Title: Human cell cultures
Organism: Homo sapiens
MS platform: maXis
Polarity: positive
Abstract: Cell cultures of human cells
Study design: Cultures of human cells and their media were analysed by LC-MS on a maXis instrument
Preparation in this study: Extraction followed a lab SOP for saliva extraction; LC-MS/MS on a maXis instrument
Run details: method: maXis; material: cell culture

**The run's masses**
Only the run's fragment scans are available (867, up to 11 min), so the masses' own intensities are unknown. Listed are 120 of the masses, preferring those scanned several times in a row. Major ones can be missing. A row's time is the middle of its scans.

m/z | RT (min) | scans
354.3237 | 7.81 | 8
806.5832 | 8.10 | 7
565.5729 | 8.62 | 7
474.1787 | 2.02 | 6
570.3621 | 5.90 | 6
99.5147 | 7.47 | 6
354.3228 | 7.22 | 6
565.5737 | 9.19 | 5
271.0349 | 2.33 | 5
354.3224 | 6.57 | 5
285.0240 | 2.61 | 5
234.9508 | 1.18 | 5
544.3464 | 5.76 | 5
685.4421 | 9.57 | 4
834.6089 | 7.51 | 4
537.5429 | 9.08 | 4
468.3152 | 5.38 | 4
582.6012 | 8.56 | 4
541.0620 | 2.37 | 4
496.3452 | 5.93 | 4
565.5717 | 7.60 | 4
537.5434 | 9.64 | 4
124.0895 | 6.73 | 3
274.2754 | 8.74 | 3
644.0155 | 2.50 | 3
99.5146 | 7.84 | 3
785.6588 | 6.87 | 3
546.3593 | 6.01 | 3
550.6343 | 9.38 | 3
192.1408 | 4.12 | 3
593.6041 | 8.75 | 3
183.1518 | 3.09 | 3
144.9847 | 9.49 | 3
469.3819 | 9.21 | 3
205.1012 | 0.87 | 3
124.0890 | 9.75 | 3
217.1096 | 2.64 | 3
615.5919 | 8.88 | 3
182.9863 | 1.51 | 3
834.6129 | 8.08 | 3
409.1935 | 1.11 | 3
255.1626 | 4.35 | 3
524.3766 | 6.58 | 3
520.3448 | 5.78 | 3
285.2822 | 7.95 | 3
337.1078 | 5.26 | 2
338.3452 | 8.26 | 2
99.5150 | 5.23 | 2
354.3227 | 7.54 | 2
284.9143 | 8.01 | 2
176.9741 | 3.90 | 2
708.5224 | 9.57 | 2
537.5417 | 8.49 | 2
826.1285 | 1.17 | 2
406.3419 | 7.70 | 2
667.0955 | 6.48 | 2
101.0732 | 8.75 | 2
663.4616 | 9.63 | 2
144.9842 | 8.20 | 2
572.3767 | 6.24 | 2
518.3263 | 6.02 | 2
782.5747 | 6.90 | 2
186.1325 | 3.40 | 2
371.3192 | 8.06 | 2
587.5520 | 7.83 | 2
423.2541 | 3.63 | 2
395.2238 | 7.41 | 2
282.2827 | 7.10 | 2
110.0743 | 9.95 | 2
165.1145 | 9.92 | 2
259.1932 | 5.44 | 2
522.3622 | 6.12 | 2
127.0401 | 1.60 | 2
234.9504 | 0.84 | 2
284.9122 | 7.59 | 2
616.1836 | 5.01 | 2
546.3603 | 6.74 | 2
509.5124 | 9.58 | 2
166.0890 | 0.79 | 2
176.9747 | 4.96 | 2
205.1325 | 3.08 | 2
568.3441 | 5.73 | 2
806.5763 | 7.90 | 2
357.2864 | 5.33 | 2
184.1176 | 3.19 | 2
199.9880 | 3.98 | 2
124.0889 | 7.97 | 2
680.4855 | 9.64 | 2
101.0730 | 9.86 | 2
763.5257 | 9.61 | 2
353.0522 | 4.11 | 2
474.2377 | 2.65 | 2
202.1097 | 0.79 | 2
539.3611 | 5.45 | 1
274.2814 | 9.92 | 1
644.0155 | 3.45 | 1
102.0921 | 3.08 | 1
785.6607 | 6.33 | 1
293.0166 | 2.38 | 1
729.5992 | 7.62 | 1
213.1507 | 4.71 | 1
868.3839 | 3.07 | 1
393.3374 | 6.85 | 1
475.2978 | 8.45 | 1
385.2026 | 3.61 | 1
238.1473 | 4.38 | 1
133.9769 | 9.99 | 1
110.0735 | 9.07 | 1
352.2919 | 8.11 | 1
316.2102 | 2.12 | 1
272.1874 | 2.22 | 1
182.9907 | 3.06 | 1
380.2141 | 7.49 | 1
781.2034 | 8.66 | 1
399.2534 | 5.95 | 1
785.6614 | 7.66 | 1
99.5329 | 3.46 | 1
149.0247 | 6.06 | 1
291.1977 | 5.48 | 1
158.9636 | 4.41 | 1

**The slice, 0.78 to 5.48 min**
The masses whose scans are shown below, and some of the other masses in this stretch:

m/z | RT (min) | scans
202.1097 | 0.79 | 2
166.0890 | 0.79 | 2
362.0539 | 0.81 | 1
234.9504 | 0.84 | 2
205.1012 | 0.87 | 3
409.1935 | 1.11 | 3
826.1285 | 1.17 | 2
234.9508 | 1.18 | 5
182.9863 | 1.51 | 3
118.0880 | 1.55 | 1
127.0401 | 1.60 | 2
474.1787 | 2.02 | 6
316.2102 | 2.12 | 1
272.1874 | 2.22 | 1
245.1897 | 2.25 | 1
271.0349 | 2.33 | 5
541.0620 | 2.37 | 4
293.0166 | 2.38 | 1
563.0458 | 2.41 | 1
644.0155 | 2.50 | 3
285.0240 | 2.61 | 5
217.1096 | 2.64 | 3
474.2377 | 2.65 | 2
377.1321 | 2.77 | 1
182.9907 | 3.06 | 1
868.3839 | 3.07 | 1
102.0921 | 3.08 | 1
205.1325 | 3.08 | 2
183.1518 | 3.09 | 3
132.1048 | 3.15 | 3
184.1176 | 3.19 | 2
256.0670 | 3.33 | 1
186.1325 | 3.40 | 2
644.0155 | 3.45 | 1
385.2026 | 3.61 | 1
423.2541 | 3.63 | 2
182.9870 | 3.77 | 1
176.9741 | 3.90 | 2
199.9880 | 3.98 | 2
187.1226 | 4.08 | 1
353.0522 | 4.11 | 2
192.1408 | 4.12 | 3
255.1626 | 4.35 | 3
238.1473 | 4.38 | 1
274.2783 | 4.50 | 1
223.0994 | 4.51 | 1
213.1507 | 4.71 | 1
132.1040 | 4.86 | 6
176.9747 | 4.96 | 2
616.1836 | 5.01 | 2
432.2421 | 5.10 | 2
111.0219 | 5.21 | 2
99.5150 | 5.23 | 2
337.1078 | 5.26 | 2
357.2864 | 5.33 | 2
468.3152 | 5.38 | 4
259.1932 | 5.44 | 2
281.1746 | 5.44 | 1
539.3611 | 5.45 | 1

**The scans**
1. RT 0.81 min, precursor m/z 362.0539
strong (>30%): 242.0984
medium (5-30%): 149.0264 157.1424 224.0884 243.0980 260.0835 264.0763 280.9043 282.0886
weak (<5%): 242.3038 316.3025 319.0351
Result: Mass differences fit HPO3 to 282.0886, H3PO4 to 264.0763.

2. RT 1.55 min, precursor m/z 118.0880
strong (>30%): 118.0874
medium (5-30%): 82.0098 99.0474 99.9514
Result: Best ion formula, uncertain: C5H12NO2+.

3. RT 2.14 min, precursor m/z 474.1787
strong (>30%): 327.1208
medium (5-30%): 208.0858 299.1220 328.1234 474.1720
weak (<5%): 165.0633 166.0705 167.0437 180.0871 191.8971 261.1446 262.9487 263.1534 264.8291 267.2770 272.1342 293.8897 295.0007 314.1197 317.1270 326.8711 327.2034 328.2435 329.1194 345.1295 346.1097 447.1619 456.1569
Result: [M+H]+ of C20H23N7O7; best candidate, uncertain: Folinic acid, Nc1nc(=O)c2c([nH]1)NCC(CNc1ccc(C(=O)NC(CCC(=O)O)C(=O)O)cc1)N2C=O. (p = 0.55). Likely class: Carboxylic acids and derivatives.
Fragment ions:
299.1220 C13H19N2O6+ loss of C7H5N5O
474.1720 C20H24N7O7+ precursor
Candidates for C20H23N7O7 [M+H]+, with the chance of each:
Folinic acid, Nc1nc(=O)c2c([nH]1)NCC(CNc1ccc(C(=O)NC(CCC(=O)O)C(=O)O)cc1)N2C=O (55%)
CN1C(=O)c2nc(N)nc(=O)n2CC1CNc1ccc(C(=O)NC(CCC(=O)O)C(=O)O)cc1 (13%)
Nc1nc(O)c2c(n1)NC(CNc1ccc(C(=O)NC(CCC(=O)O)C(=O)O)cc1)CN2C=O (7%)
Nc1nc2c(c(=O)n1C=O)NC(CNc1ccc(C(=O)NC(CCC(=O)O)C(=O)O)cc1)CN2 (4%)
10-Formyltetrahydrofolate, Nc1nc2c(c(=O)[nH]1)NC(CN(C=O)c1ccc(C(=O)NC(CCC(=O)O)C(=O)O)cc1)CN2 (4%)
something else (17%)

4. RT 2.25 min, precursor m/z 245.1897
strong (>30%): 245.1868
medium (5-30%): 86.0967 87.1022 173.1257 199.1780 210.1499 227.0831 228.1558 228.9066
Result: Best ion formula, uncertain: C12H25N2O3+. This spectrum alone may not be enough to confirm it.

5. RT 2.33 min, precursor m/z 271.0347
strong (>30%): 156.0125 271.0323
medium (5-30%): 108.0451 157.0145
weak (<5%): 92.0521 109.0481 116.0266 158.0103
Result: [M+H]+ of C9H10N4O2S2: sulfamethizole, Cc1nnc(NS(=O)(=O)c2ccc(N)cc2)s1. (p = 0.94). Likely class: Benzene and substituted derivatives.
Fragment ions:
108.0451 C6H6NO+ loss of C3H5N3OS2
156.0125 C6H6NO2S+ (piece *S(=O)(=O)c1ccc(N)cc1)
271.0323 C9H11N4O2S2+ precursor
Candidates for C9H10N4O2S2 [M+H]+, with the chance of each:
sulfamethizole, Cc1nnc(NS(=O)(=O)c2ccc(N)cc2)s1 (94%)
something else (6%)

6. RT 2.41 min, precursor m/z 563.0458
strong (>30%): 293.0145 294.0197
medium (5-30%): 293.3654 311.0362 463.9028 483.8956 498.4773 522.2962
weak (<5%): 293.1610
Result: Comes out with scan 5, and together they fit one molecule, C9H10N4O2S2, as [M+H]+ there and [2M+Na]+ here. Without that clue: Ranked ion formulas (unconfirmed): C27H15O14+ 0.13.

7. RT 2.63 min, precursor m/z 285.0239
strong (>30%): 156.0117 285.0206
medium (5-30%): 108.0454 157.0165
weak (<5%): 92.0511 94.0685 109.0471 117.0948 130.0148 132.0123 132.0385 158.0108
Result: [M+H]+ of C10H9ClN4O2S: Sulfachloropyridazine, Nc1ccc(S(=O)(=O)Nc2ccc(Cl)nn2)cc1. (p = 0.91). Likely class: Benzene and substituted derivatives.
Fragment ions:
92.0511 C6H6N+ (piece *c1ccc(N)cc1)
108.0454 C6H6NO+ loss of C4H4ClN3OS
156.0117 C6H6NO2S+ (piece *S(=O)(=O)c1ccc(N)cc1)
285.0206 C10H10ClN4O2S+ precursor
Candidates for C10H9ClN4O2S [M+H]+, with the chance of each:
Sulfachloropyridazine, Nc1ccc(S(=O)(=O)Nc2ccc(Cl)nn2)cc1 (91%)
Sulfaclozine, Nc1ccc(S(=O)(=O)Nc2cncc(Cl)n2)cc1 (4%)
something else (5%)

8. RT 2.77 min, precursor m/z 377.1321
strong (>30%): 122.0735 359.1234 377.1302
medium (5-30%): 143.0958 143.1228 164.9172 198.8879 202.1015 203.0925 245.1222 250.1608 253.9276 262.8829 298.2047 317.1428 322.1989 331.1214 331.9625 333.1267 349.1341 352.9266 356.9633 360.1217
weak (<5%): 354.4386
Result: Mass differences fit H2O to 359.1234, CO to 349.1341.

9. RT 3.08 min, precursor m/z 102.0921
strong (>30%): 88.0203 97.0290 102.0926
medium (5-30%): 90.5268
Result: Best ion formula, uncertain: C5H12NO+.

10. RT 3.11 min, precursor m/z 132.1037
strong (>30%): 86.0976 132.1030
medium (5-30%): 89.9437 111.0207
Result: C6H14NO2+; most likely C6H13NO2 as [M+H]+. No structure assigned. (p = 0.91). Likely class: Carboxylic acids and derivatives.
Fragment ions:
86.0976 C5H12N+ loss of CH2O2
132.1030 C6H14NO2+ precursor

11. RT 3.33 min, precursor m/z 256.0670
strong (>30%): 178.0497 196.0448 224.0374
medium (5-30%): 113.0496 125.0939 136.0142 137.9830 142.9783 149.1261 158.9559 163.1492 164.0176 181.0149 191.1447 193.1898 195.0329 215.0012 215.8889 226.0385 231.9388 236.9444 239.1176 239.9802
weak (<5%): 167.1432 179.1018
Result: Mass differences fit C2H4O2 to 196.0448.

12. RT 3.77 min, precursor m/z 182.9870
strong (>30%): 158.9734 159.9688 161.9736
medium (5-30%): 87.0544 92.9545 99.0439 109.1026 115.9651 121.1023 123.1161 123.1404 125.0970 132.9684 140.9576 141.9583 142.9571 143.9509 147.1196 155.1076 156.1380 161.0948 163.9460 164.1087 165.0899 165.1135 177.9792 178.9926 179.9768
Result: Unknown.

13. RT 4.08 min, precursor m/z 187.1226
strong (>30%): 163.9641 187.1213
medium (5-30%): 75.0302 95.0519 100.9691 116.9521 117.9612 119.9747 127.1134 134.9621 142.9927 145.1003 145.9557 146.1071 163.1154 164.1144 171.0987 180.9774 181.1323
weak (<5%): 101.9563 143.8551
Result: The ion is C10H16N2Na+. This ion alone may not settle the call. Much of the strong signal is not assigned to this ion.

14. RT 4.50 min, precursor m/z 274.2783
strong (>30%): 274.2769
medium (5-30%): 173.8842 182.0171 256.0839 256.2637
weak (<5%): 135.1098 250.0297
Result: Best ion formula, uncertain: C16H36NO2+. A better scan would help confirm this.

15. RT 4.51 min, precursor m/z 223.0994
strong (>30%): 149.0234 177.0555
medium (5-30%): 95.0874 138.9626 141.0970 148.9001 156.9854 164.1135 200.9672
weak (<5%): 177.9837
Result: [M+H]+ of C12H14O4; best candidate, uncertain: Diethyl phthalate, CCOC(=O)c1ccccc1C(=O)OCC. (p = 0.61).
Fragment ions:
95.0874 C7H11+ loss of C5H4O4
149.0234 C8H5O3+ loss of C4H10O
177.0555 C10H9O3+ loss of C2H6O
Candidates for C12H14O4 [M+H]+, with the chance of each:
Diethyl phthalate, CCOC(=O)c1ccccc1C(=O)OCC (61%)
something else (39%)

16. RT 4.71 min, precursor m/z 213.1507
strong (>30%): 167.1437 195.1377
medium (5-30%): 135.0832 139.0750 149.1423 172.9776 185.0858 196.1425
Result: C12H21O3+; most likely C12H20O3 as [M+H]+. No structure assigned. (p = 0.75).
Fragment ions:
139.0750 C8H11O2+ loss of C4H10O
167.1437 C11H19O+ loss of CH2O2
195.1377 C12H19O2+ loss of H2O
Candidates for C12H20O3 [M+H]+, with the chance of each:
4-(1-hydroxyoctyl)-2H-furan-5-one, CCCCCCCC(O)C1=CCOC1=O (13%)
3-acetyl-4-hexyloxolan-2-one, CCCCCCC1COC(=O)C1C(C)=O (6%)
5-hexyl-4-hydroxy-3,5-dimethylfuran-2-one, CCCCCCC1(C)OC(=O)C(C)=C1O (4%)
something else (77%)

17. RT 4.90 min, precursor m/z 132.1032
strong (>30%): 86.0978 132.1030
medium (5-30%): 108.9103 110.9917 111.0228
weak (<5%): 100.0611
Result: C6H14NO2+; most likely C6H13NO2 as [M+H]+. No structure assigned. (p = 0.97). Likely class: Carboxylic acids and derivatives.
Fragment ions:
86.0978 C5H12N+ loss of CH2O2
132.1030 C6H14NO2+ precursor

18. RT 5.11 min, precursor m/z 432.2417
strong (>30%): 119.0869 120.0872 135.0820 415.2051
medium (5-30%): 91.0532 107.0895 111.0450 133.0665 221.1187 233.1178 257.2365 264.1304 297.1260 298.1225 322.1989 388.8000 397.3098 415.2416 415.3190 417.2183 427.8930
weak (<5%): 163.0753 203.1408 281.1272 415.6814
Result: The ion is C24H34NO6+. (p = 0.98).
Fragment ions:
91.0532 C7H7+
111.0450 C6H7O2+
119.0869 C9H11+
133.0665 C9H9O+
135.0820 C9H11O+
221.1187 C13H17O3+
233.1178 C14H17O3+ loss of C10H17NO3

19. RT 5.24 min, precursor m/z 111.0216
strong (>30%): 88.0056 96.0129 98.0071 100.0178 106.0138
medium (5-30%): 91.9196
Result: Best ion formula, uncertain: C2H8O3P+. A better scan would help confirm this. Much of the strong signal is not assigned to this ion.

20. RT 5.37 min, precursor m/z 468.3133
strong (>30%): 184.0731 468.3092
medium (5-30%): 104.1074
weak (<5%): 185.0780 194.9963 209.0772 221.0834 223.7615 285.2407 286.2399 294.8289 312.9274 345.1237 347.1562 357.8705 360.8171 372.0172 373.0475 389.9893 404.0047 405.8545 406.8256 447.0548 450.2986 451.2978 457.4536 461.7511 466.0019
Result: Level 3: LPC 14:0 | C22H46NO7P | [M+H]+. The spectrum gives chain length, not branching or attachment site.
Fragment ions:
104.1074 C5H14NO+
184.0731 C5H15NO4P+
221.0834 C12H13O4+
285.2407 C17H33O3+ loss of C5H14NO4P
468.3092 C22H47NO7P+ precursor

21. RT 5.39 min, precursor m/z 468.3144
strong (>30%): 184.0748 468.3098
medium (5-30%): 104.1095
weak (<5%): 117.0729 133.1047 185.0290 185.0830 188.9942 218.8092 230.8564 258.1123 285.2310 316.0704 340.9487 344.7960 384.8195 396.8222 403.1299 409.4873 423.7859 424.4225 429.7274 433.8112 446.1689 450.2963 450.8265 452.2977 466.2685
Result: The ion is C22H47NO7P+. (p = 0.97).
Fragment ions:
185.0830 C9H13O4+
188.9942 C6H6O5P+
258.1123 C8H21NO6P+
450.2963 C22H45NO6P+ loss of H2O
468.3098 C22H47NO7P+ precursor

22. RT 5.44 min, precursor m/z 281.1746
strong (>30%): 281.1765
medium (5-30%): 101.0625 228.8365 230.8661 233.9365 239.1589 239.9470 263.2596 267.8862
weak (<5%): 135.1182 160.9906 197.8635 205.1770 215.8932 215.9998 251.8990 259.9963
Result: The ion is C14H26NaO4+. This ion alone may not settle the call.

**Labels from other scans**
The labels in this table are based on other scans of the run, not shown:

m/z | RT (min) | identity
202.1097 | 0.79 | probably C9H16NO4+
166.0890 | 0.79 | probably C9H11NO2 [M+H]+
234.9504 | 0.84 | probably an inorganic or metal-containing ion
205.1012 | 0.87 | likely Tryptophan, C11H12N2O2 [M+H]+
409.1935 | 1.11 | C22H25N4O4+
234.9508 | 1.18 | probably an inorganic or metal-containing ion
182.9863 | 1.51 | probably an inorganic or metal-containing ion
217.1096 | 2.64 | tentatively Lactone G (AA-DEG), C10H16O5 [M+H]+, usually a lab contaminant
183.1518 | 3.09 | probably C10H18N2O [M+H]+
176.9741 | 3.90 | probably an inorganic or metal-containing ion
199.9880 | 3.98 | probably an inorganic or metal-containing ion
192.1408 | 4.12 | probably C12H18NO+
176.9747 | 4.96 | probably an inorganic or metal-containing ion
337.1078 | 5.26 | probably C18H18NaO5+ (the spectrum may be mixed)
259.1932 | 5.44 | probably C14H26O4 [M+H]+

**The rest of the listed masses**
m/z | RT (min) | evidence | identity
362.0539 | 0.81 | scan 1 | no label
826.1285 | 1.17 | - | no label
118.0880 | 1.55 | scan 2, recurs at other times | tentatively C5H12NO2+ (perhaps background, or a peak's tail)
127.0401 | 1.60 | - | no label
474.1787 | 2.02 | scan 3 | tentatively Folinic acid, C20H23N7O7 [M+H]+
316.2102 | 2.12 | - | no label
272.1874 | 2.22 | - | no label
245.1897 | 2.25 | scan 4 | tentatively C12H25N2O3+
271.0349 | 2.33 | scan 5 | sulfamethizole, C9H10N4O2S2 [M+H]+, often an added standard
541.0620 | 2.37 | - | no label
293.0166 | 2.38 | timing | probably [M+Na]+ of the molecule that gives 271.0349 (sulfamethizole), often an added standard
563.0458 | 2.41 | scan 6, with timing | probably [2M+Na]+ of the molecule that gives 271.0349 (sulfamethizole), often an added standard
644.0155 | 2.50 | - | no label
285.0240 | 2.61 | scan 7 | Sulfachloropyridazine, C10H9ClN4O2S [M+H]+, often an added standard
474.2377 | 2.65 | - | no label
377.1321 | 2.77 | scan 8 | no label
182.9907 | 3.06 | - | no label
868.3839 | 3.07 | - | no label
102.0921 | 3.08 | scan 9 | tentatively C5H12NO+
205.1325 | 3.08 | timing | probably [M+Na]+ of the molecule that gives 183.1518 (C10H18N2O)
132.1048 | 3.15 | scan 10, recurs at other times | probably C6H13NO2 [M+H]+ (perhaps background, or a peak's tail)
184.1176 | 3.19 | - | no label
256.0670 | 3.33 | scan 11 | no label
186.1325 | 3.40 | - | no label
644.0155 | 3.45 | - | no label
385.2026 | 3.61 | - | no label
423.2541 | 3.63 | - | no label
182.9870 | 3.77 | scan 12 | no label
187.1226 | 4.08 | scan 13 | probably C10H16N2Na+ (the spectrum may be mixed)
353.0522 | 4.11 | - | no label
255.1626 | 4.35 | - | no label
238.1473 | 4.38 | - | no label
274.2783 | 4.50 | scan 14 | tentatively C16H36NO2+
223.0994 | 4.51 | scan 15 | tentatively Diethyl phthalate, C12H14O4 [M+H]+, usually a lab contaminant
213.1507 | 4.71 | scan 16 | probably C12H20O3 [M+H]+
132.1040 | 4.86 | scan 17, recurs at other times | probably C6H13NO2 [M+H]+ (perhaps background, or a peak's tail)
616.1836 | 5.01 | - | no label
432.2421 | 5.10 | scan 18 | C24H34NO6+
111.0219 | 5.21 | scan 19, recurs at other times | tentatively C2H8O3P+ (the spectrum may be mixed) (perhaps background, or a peak's tail)
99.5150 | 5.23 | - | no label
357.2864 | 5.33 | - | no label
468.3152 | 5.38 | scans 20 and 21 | LPC 14:0, C22H46NO7P [M+H]+
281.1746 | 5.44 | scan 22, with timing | probably [M+Na]+ of the molecule that gives 259.1932 (C14H26O4)
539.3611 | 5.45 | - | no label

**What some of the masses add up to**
- At 2.33 min, 3 masses probably come from one molecule, sulfamethizole (C9H10N4O2S2), often an added standard: 271.0349 [M+H]+, 293.0166 [M+Na]+ and 563.0458 [2M+Na]+.
- At 3.09 min, 2 masses probably come from one molecule, C10H18N2O: 183.1518 [M+H]+ and 205.1325 [M+Na]+.
- At 5.44 min, 2 masses probably come from one molecule, C14H26O4: 259.1932 [M+H]+ and 281.1746 [M+Na]+.